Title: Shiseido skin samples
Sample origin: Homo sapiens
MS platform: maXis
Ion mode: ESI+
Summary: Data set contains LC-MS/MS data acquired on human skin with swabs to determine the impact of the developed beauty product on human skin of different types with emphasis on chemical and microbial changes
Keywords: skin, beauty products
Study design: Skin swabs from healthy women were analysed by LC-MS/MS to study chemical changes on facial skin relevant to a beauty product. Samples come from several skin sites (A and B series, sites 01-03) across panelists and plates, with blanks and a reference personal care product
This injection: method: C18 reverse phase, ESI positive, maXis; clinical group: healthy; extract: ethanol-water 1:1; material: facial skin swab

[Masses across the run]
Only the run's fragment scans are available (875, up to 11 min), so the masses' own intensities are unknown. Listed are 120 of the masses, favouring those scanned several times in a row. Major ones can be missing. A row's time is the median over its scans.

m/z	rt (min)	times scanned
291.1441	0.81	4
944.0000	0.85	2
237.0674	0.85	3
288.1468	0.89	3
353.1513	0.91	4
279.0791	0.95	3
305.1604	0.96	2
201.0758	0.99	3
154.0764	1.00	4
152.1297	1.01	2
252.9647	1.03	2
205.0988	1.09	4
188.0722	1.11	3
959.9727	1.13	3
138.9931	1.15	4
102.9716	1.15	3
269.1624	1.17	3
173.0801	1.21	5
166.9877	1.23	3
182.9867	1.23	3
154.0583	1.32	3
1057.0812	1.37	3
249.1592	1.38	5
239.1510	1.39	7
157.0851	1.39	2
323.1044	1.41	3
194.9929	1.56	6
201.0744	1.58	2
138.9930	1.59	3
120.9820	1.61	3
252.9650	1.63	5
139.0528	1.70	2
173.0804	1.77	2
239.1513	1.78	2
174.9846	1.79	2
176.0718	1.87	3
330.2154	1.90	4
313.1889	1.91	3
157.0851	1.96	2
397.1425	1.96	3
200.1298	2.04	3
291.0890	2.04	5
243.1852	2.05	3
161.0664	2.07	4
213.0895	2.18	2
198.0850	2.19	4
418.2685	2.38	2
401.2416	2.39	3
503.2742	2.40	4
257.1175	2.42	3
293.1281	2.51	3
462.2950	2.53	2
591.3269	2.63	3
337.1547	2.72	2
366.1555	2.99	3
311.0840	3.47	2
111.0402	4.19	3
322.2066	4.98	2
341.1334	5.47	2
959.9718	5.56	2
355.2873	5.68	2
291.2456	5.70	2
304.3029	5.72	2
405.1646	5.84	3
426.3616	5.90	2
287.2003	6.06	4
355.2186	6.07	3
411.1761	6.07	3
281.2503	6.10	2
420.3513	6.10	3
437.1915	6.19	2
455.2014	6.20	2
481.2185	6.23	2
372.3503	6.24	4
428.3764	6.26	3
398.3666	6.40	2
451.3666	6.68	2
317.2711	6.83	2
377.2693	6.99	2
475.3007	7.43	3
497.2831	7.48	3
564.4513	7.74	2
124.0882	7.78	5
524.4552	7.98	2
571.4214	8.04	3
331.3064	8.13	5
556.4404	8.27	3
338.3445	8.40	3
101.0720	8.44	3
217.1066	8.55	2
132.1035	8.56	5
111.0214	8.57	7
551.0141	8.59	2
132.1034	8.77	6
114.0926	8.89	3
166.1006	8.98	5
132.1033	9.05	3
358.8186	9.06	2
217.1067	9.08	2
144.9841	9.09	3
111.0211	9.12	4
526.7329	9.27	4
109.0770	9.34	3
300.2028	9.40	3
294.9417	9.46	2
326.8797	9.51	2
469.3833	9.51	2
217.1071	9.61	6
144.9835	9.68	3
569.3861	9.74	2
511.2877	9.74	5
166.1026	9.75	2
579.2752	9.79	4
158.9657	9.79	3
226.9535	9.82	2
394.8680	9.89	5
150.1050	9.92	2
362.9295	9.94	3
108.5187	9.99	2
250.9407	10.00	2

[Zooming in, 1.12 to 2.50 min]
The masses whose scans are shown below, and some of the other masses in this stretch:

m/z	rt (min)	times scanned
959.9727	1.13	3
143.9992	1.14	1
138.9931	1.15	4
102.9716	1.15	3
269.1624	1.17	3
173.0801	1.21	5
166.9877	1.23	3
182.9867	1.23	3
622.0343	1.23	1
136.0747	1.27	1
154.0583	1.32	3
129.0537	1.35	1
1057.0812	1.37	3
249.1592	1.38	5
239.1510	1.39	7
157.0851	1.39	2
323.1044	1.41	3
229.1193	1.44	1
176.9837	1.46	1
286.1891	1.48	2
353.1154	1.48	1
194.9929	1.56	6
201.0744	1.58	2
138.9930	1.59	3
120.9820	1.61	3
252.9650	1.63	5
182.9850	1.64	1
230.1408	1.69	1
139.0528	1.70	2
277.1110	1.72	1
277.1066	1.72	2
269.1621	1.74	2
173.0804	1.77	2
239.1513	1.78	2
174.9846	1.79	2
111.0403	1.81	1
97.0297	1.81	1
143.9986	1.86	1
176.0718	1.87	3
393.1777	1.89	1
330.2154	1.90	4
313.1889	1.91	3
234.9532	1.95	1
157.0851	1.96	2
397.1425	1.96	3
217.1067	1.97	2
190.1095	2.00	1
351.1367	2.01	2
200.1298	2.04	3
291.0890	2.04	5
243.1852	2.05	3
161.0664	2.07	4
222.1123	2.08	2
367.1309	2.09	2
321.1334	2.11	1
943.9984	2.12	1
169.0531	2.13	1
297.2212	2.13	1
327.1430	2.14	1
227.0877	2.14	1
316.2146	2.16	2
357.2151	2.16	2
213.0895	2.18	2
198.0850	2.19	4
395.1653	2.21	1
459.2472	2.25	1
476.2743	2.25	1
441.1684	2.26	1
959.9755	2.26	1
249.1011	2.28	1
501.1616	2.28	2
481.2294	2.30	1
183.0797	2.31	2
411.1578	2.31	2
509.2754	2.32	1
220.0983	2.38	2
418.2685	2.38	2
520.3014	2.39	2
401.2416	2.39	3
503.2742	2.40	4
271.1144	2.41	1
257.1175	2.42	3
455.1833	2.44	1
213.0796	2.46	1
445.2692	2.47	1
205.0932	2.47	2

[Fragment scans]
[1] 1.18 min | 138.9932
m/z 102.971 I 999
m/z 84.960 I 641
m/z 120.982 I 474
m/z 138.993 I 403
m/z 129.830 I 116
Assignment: Probably not a sample metabolite as such: calcium adduct ion, CaCH7O5+. Confidence 0.79.

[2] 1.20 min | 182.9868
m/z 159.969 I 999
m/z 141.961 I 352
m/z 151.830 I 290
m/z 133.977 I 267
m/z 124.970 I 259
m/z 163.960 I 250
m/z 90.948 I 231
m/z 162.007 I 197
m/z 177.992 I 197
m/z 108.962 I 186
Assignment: Best ion formula, uncertain: C9H4NaOS+. This scan alone may not settle the call. Some main peaks are unassigned, so the spectrum may be mixed.

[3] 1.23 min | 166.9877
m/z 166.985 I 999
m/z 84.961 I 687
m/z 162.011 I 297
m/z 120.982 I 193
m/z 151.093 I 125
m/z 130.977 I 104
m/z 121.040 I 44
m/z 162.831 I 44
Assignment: Likely inorganic or metal-containing ion. This scan alone may not settle the call. Confidence 0.71.

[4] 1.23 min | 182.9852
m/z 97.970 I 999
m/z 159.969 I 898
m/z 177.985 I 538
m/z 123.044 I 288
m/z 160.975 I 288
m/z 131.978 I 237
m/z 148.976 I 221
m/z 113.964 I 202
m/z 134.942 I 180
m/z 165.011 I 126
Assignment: Likely inorganic or metal-containing ion. Confidence 0.80.

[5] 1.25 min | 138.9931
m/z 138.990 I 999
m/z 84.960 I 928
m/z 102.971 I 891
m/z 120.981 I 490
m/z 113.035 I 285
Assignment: Probably not a sample metabolite as such: calcium adduct ion, CaCH7O5+. Confidence 0.79.

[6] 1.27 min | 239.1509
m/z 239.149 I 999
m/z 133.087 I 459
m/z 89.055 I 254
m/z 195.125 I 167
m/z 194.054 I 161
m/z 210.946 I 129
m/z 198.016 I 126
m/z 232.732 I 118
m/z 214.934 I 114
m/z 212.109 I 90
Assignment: Composition C10H23O6+; not identified further. This scan alone may not settle the call.

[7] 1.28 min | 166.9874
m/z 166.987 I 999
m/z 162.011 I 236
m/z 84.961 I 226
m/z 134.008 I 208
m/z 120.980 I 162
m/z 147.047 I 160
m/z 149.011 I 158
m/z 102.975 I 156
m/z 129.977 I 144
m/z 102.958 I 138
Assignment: Likely inorganic or metal-containing ion. This scan alone may not settle the call. Confidence 0.75.

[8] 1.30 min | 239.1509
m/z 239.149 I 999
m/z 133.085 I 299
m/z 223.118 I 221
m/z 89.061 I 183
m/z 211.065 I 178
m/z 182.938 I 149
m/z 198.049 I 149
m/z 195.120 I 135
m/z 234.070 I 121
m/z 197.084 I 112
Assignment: [M+H]+ of C10H22O6; best candidate, uncertain: pentaethylene glycol, OCCOCCOCCOCCOCCO.

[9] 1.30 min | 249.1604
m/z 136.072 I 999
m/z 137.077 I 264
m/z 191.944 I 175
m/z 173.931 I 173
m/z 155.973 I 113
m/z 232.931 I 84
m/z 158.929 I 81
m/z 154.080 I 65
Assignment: Best ion formula, uncertain: C12H22N2NaO2+. Another ion of the same compound would help confirm this. Confidence 0.79.
Fragment ions: 136.072 C6H11NNaO+ (C6H11NO lost)

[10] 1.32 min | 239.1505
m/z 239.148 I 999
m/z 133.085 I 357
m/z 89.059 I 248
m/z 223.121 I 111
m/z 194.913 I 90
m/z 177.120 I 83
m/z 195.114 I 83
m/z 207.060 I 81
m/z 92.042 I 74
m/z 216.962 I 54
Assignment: Composition C10H23O6+; not identified further. This scan alone may not settle the call.

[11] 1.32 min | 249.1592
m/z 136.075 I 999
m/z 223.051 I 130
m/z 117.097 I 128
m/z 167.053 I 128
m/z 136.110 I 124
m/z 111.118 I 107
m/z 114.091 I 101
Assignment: Best ion formula, uncertain: C12H22N2NaO2+. Another ion of the same compound would help confirm this. Confidence 0.88.
Fragment ions: 136.110 C7H15NNa+ (C5H7NO2 lost); 114.091 C6H12NO+ (C6H10NNaO lost); 111.118 C8H15+ (C4H7N2NaO2 lost)

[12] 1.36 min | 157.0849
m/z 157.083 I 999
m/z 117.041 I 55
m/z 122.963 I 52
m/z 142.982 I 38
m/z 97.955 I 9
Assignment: Best ion formula, uncertain: C6H14NaO3+. This scan alone may not settle the call.

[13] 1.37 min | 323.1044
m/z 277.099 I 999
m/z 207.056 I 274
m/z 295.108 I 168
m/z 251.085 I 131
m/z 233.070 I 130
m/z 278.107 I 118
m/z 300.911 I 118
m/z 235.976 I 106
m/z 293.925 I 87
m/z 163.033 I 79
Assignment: Best ion formula, uncertain: C18H15N2O4+. This scan alone may not settle the call. Confidence 0.74.
Ranked candidates for C18H14N2O4 [M+H]+: CC(C(=O)O)N1C(=O)c2ccccc2N2C(=O)c3ccccc3C21 (in silico): 0.12; other: 0.88
Fragment ions: 295.108 C17H15N2O3+ (CO lost); 277.099 C17H13N2O2+ (CH2O2 lost); 233.070 C15H9N2O+ (C3H6O3 lost); 207.056 C13H7N2O+ (C5H8O3 lost)

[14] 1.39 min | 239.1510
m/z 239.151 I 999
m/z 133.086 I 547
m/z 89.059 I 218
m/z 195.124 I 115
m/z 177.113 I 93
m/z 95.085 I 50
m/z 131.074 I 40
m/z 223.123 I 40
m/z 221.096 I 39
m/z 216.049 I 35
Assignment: Likely pentaethylene glycol, OCCOCCOCCOCCOCCO (C10H22O6, [M+H]+). Confidence 0.90. Class: Organooxygen compounds.
Ranked candidates for C10H22O6 [M+H]+: pentaethylene glycol, OCCOCCOCCOCCOCCO: 0.90; other: 0.10
Fragment ions: 239.151 C10H23O6+ (precursor); 195.124 C8H19O5+ (C2H4O lost); 177.113 C8H17O4+ (piece *CCOCCOCCOCCO); 133.086 C6H13O3+ (piece *CCOCCOCCO); 95.085 C7H11+; 89.059 C4H9O2+ (piece *CCOCCO)

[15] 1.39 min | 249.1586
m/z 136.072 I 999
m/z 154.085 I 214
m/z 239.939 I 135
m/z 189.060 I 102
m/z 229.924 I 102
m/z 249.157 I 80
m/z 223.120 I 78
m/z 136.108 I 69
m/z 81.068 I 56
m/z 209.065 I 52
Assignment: Composition C12H22N2NaO2+; not identified further. Another ion of the same compound would help confirm this. Confidence 0.96.
Fragment ions: 249.157 C12H22N2NaO2+ (precursor); 136.108 C7H15NNa+ (C5H7NO2 lost); 136.072 C6H11NNaO+ (C6H11NO lost)

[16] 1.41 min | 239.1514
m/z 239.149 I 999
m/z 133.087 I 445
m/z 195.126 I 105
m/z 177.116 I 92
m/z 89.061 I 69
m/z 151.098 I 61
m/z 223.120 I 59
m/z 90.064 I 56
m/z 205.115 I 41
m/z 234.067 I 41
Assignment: Likely pentaethylene glycol, OCCOCCOCCOCCOCCO (C10H22O6, [M+H]+). Confidence 0.71. Class: Organooxygen compounds. This scan alone may not settle the call.
Ranked candidates for C10H22O6 [M+H]+: pentaethylene glycol, OCCOCCOCCOCCOCCO: 0.71; other: 0.29
Fragment ions: 239.149 C10H23O6+ (precursor); 223.120 C9H19O6+ (CH4 lost); 151.098 C6H15O4+ (piece *OCCOCCOCCO); 133.087 C6H13O3+ (piece *CCOCCOCCO); 89.061 C4H9O2+ (piece *CCOCCO)

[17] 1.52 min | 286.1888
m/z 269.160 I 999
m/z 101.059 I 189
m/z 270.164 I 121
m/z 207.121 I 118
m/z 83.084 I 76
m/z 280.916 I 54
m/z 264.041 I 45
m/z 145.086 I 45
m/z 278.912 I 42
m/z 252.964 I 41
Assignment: Likely formula C11H24O7 ([M+NH4]+, ion C11H28NO7+). Confidence 0.92.
Ranked candidates for C11H24O7 [M+NH4]+: 2-[2-[2,3-bis(2-hydroxyethoxy)propoxy]ethoxy]ethanol, OCCOCCOCC(COCCO)OCCO: 0.14; 1,3-bis[2-(2-hydroxyethoxy)ethoxy]propan-2-ol, OCCOCCOCC(O)COCCOCCO: 0.13; OCCOCC(CO)(COCCO)COCCO: 0.07; COCC(CO)(CO)COCC(CO)(CO)CO: 0.06; OCCOCCOCCOCC(O)COCCO (in silico): 0.03; other: 0.57
Fragment ions: 269.160 C11H25O7+ (NH3 lost); 207.121 C9H19O5+; 145.086 C7H13O3+; 101.059 C5H9O2+; 83.084 C6H11+

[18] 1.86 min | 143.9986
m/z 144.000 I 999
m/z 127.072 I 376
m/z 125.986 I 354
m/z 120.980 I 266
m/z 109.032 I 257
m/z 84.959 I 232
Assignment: Best ion formula, uncertain: C3H8Cl2NO+. This scan alone may not settle the call.

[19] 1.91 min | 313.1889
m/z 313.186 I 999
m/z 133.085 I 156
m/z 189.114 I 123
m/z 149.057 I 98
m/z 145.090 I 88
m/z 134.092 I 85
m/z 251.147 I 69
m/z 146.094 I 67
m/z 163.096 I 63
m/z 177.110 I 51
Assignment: Composition C13H29O8+; not identified further. This scan alone may not settle the call.

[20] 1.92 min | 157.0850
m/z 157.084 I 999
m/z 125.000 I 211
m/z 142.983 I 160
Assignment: Best ion formula, uncertain: C6H14NaO3+. This scan alone may not settle the call.

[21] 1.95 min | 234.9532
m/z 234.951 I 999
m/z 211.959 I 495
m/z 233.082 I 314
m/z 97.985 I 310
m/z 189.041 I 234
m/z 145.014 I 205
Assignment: Likely inorganic or metal-containing ion. This scan alone may not settle the call. Confidence 0.77.

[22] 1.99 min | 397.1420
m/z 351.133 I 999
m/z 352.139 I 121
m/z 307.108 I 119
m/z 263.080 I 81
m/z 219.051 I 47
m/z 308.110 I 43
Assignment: Ranked ion formulas (unconfirmed): C21H21N2O6+, score 0.51. Top candidate: [M+H]+ of C21H20N2O6. Assuming C21H21N2O6+: peaks explained: 351.133 C20H19N2O4+, 307.108 C18H15N2O3+, 263.080 C16H11N2O2+. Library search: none.

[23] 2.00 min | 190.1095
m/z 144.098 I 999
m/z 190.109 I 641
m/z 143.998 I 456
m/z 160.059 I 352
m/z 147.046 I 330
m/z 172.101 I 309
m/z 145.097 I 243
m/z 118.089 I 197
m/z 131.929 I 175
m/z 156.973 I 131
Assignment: Best ion formula, uncertain: C8H16NO4+. This scan alone may not settle the call. Some main peaks are unassigned, so the spectrum may be mixed.

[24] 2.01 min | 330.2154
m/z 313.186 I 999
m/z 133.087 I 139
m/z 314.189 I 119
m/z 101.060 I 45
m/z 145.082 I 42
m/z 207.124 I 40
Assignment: Best ion formula, uncertain: C13H32NO8+. Another ion of the same compound would help confirm this. Confidence 0.75.
Fragment ions: 313.186 C13H29O8+ (NH3 lost); 133.087 C6H13O3+; 101.060 C5H9O2+

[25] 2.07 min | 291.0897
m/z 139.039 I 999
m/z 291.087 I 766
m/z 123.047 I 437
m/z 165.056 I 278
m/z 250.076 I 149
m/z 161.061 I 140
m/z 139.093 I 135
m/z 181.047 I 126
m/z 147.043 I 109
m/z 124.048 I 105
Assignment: Tentatively epicatechin, Oc1cc(O)c2c(c1)OC(c1ccc(O)c(O)c1)C(O)C2 or a related isomer (C15H14O6, [M+H]+). This scan alone may not settle the call. Confidence 0.52.
Ranked candidates for C15H14O6 [M+H]+: epicatechin, Oc1cc(O)c2c(c1)OC(c1ccc(O)c(O)c1)C(O)C2: 0.32; 2-(2,3-dihydroxyphenyl)-3,4-dihydro-2H-chromene-3,5,7-triol, Oc1cc(O)c2c(c1)OC(c1cccc(O)c1O)C(O)C2: 0.06; other: 0.62
Fragment ions: 291.087 C15H15O6+ (precursor); 165.056 C9H9O3+ (C6H6O3 lost); 161.061 C10H9O2+ (C5H6O4 lost); 147.043 C9H7O2+ (C6H8O4 lost); 139.039 C7H7O3+ (C8H8O3 lost)

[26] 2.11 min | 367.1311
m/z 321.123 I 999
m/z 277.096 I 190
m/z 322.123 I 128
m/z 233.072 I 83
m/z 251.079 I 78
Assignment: Precursor loses CH2O2 to 321.123. Ranked ion formulas (unconfirmed): C20H19N2O5+, score 0.69. Top candidate: [M+H]+ of C20H18N2O5. Assuming C20H19N2O5+: assigned product ions: 321.123 C19H17N2O3+, 277.096 C17H13N2O2+, 233.072 C15H9N2O+. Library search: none.

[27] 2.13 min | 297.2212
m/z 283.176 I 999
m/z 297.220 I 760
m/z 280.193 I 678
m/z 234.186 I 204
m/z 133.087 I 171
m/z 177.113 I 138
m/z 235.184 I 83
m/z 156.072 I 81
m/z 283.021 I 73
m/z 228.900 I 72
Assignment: Best ion formula, uncertain: C16H29N2O3+. This scan alone may not settle the call.

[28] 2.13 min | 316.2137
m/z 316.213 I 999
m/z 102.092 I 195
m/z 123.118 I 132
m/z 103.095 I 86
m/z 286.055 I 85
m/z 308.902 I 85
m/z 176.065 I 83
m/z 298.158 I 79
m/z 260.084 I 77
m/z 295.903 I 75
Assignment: Best ion formula, uncertain: C16H30NO5+. This scan alone may not settle the call.

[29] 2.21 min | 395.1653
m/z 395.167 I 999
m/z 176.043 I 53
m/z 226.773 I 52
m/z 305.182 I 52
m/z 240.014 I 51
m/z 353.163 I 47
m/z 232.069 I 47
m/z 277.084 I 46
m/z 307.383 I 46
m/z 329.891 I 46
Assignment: Best ion formula, uncertain: C15H32KO9+. Another ion of the same compound would help confirm this.

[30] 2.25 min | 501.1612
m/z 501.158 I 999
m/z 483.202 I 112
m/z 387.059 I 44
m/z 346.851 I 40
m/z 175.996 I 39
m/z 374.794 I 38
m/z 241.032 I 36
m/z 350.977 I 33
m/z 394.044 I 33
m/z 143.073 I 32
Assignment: Composition C20H30NaO13+; not identified further. Another ion of the same compound would help confirm this.

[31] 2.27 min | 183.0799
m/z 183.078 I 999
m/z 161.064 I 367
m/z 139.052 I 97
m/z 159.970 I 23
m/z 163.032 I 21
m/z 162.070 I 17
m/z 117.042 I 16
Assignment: Likely inorganic or metal-containing ion. This scan alone may not settle the call. Confidence 0.66.

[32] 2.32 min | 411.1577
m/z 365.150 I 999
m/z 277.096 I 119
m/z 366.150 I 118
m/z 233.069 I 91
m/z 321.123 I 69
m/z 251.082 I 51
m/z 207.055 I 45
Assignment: Precursor loses CH2O2 to 365.150. Ranked ion formulas (unconfirmed): C22H23N2O6+, score 0.60; C19H27N2O6S+, score 0.30. Top candidate: [M+H]+ of C22H22N2O6. Assuming C22H23N2O6+: fragment formulas: 365.150 C21H21N2O4+, 321.123 C19H17N2O3+, 277.096 C17H13N2O2+, 251.082 C15H11N2O2+, 233.069 C15H9N2O+, 207.055 C13H7N2O+. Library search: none.

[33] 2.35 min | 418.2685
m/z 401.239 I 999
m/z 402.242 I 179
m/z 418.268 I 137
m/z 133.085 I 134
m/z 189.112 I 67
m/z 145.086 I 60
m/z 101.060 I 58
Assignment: Likely formula C17H36O10 ([M+NH4]+, ion C17H40NO10+). Confidence 0.86. Class: Glycerolipids.
Ranked candidates for C17H36O10 [M+NH4]+: OCCOCCOCCOCCOCC(O)COCCOCCOCCO (in silico): 0.06; OCCOCCOCCOCCOCCOCC(O)COCCOCCO (in silico): 0.05; other: 0.89
Fragment ions: 418.268 C17H40NO10+ (precursor); 401.239 C17H37O10+ (NH3 lost); 189.112 C9H17O4+; 145.086 C7H13O3+; 133.085 C6H13O3+; 101.060 C5H9O2+

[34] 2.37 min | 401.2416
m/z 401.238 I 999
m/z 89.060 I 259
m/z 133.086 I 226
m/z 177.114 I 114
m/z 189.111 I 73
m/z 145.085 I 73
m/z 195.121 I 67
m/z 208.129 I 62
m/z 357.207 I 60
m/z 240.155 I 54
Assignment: Comes out with scan 33, and the two masses fit one molecule, C17H36O10, as [M+NH4]+ there and [M+H]+ here. The ion is then C17H37O10+.
Ranked candidates for C17H36O10 [M+H]+: OCCOCCOCC(COCCO)(COCCO)COCCOCCO: 0.38; OCCOCCOCCOCC(CO)(COCCO)COCCOCCO: 0.08; COC(O)COCCOCCOCCOCCOCCOCCOCCO: 0.04; other: 0.50
Fragment ions: 401.238 C17H37O10+ (precursor); 195.121 C8H19O5+; 189.111 C9H17O4+; 177.114 C8H17O4+; 145.085 C7H13O3+; 133.086 C6H13O3+; 89.060 C4H9O2+

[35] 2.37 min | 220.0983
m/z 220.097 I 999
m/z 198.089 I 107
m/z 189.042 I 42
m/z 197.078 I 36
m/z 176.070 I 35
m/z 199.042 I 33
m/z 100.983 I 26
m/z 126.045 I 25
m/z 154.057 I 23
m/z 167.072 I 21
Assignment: Best ion formula, uncertain: C12H14NO3+. This scan alone may not settle the call.

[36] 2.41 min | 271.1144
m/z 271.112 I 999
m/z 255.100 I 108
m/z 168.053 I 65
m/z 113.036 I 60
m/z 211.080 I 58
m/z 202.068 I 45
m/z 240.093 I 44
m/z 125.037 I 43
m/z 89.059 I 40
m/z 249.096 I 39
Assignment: By mass alone: 89.059 C4H9O2+. No formula scored well. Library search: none.

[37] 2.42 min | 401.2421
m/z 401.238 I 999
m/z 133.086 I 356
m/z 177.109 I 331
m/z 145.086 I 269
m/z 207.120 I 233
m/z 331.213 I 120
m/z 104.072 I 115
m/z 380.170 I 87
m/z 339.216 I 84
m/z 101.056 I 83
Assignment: Appears at about the same time as scan 33, and together they fit one molecule, C17H36O10, as [M+NH4]+ there and [M+H]+ here. That would make the ion C17H37O10+.

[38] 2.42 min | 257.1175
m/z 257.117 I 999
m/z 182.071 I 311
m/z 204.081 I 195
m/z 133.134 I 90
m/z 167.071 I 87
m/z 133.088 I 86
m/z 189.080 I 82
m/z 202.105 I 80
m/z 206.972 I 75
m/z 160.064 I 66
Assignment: Best ion formula, uncertain: C16H17O3+.

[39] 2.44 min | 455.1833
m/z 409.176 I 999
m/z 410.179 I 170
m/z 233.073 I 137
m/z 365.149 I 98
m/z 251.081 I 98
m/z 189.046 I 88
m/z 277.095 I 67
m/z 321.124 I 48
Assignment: Likely metal adduct ion. Confidence 0.50.

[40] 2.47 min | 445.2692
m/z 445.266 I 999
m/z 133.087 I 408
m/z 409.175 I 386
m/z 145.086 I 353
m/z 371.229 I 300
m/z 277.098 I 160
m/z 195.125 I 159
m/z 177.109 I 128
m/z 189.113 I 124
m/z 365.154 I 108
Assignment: Best ion formula, uncertain: C19H41O11+. This scan alone may not settle the call. Confidence 0.81.
Ranked candidates for C19H40O11 [M+H]+: OCCOCCOCCOCCOCCOCCOCCOCCOCCOCO: 0.15; OCCOCCOCCOCC(COCCOCCOCCO)OCCOCCO: 0.10; COC(O)COCCOCCOCCOCCOCCOCCOCCOCCO: 0.04; other: 0.71
Fragment ions: 445.266 C19H41O11+ (precursor); 371.229 C16H35O9+ (C3H6O2 lost); 189.113 C9H17O4+; 145.086 C7H13O3+; 133.087 C6H13O3+

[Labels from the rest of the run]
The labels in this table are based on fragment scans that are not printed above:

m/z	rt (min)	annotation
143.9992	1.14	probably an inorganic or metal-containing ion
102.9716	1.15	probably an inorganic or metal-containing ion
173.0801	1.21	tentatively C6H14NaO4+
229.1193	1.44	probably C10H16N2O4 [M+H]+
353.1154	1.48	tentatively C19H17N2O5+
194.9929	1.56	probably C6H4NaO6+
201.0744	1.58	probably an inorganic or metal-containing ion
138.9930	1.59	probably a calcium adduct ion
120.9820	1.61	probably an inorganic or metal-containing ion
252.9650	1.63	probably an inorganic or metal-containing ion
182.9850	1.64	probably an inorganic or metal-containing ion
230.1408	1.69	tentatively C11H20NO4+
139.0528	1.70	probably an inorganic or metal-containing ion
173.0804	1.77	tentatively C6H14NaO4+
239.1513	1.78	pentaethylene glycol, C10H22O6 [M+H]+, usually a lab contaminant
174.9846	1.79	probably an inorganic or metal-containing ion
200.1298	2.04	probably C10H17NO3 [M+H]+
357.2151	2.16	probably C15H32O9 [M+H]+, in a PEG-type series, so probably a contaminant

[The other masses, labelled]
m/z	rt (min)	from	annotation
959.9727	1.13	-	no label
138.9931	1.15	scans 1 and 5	probably a calcium adduct ion
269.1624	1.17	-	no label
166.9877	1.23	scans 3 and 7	probably an inorganic or metal-containing ion
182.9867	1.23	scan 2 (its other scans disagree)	tentatively C9H4NaOS+ (the spectrum may be mixed)
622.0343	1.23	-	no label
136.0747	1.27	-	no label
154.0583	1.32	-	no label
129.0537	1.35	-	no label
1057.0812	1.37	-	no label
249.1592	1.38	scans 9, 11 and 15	tentatively C12H22N2NaO2+
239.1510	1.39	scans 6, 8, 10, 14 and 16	likely pentaethylene glycol, C10H22O6 [M+H]+, usually a lab contaminant
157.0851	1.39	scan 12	tentatively C6H14NaO3+
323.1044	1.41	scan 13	tentatively C18H15N2O4+
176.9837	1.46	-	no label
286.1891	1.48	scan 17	probably C11H24O7 [M+NH4]+
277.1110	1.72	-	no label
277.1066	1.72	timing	probably [M+K]+ of the molecule that gives 239.1513 (pentaethylene glycol), usually a lab contaminant
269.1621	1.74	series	probably an ethoxylated polymer, one of a series with steps of C2H4O
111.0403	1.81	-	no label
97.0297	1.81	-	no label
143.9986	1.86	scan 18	tentatively C3H8Cl2NO+
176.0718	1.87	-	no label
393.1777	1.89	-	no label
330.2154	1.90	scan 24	tentatively C13H32NO8+
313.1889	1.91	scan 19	probably C13H29O8+, in a PEG-type series, so probably a contaminant
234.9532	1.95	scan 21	probably an inorganic or metal-containing ion
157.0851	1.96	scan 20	tentatively C6H14NaO3+
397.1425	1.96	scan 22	no label
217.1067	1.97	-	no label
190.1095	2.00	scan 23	tentatively C8H16NO4+ (the spectrum may be mixed)
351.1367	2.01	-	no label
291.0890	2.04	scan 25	tentatively epicatechin or an isomer, C15H14O6 [M+H]+
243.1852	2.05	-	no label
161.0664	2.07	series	probably an ethoxylated polymer, one of a series with steps of C2H4O
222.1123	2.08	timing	probably [M+Na]+ of the molecule that gives 200.1298 (C10H17NO3)
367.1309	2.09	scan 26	no label
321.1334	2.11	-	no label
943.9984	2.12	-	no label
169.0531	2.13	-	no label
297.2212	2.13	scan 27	tentatively C16H29N2O3+
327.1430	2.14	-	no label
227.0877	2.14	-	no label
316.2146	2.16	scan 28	tentatively C16H30NO5+
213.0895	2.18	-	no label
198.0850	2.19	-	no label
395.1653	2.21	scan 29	tentatively C15H32KO9+
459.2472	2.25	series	probably an ethoxylated polymer, one of a series with steps of C2H4O
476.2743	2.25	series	probably an ethoxylated polymer, one of a series with steps of C2H4O
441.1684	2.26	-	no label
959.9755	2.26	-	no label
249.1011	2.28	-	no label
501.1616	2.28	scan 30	probably C20H30NaO13+
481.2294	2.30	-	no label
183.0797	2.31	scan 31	probably an inorganic or metal-containing ion, in a PEG-type series, so probably a contaminant
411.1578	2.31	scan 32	no label
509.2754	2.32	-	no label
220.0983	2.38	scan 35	tentatively C12H14NO3+
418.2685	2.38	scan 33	probably C17H36O10 [M+NH4]+
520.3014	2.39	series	probably an ethoxylated polymer, one of a series with steps of C2H4O
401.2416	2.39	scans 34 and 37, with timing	probably [M+H]+ of the molecule that gives 418.2685 (C17H36O10)
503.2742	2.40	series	probably an ethoxylated polymer, one of a series with steps of C2H4O
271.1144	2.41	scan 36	no label
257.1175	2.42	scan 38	tentatively C16H17O3+
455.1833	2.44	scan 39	probably a metal adduct ion
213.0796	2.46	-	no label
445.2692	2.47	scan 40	tentatively C19H41O11+, in a PEG-type series, so probably a contaminant
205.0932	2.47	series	probably an ethoxylated polymer, one of a series with steps of C2H4O

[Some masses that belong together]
- At 1.78 min, 2 masses probably come from one molecule, pentaethylene glycol (C10H22O6), usually a lab contaminant: 239.1513 [M+H]+ and 277.1066 [M+K]+.
- At 2.04 min, 2 masses probably come from one molecule, C10H17NO3: 200.1298 [M+H]+ and 222.1123 [M+Na]+.
- At 2.38 min, 2 masses probably come from one molecule, C17H36O10: 418.2685 [M+NH4]+ and 401.2416 [M+H]+.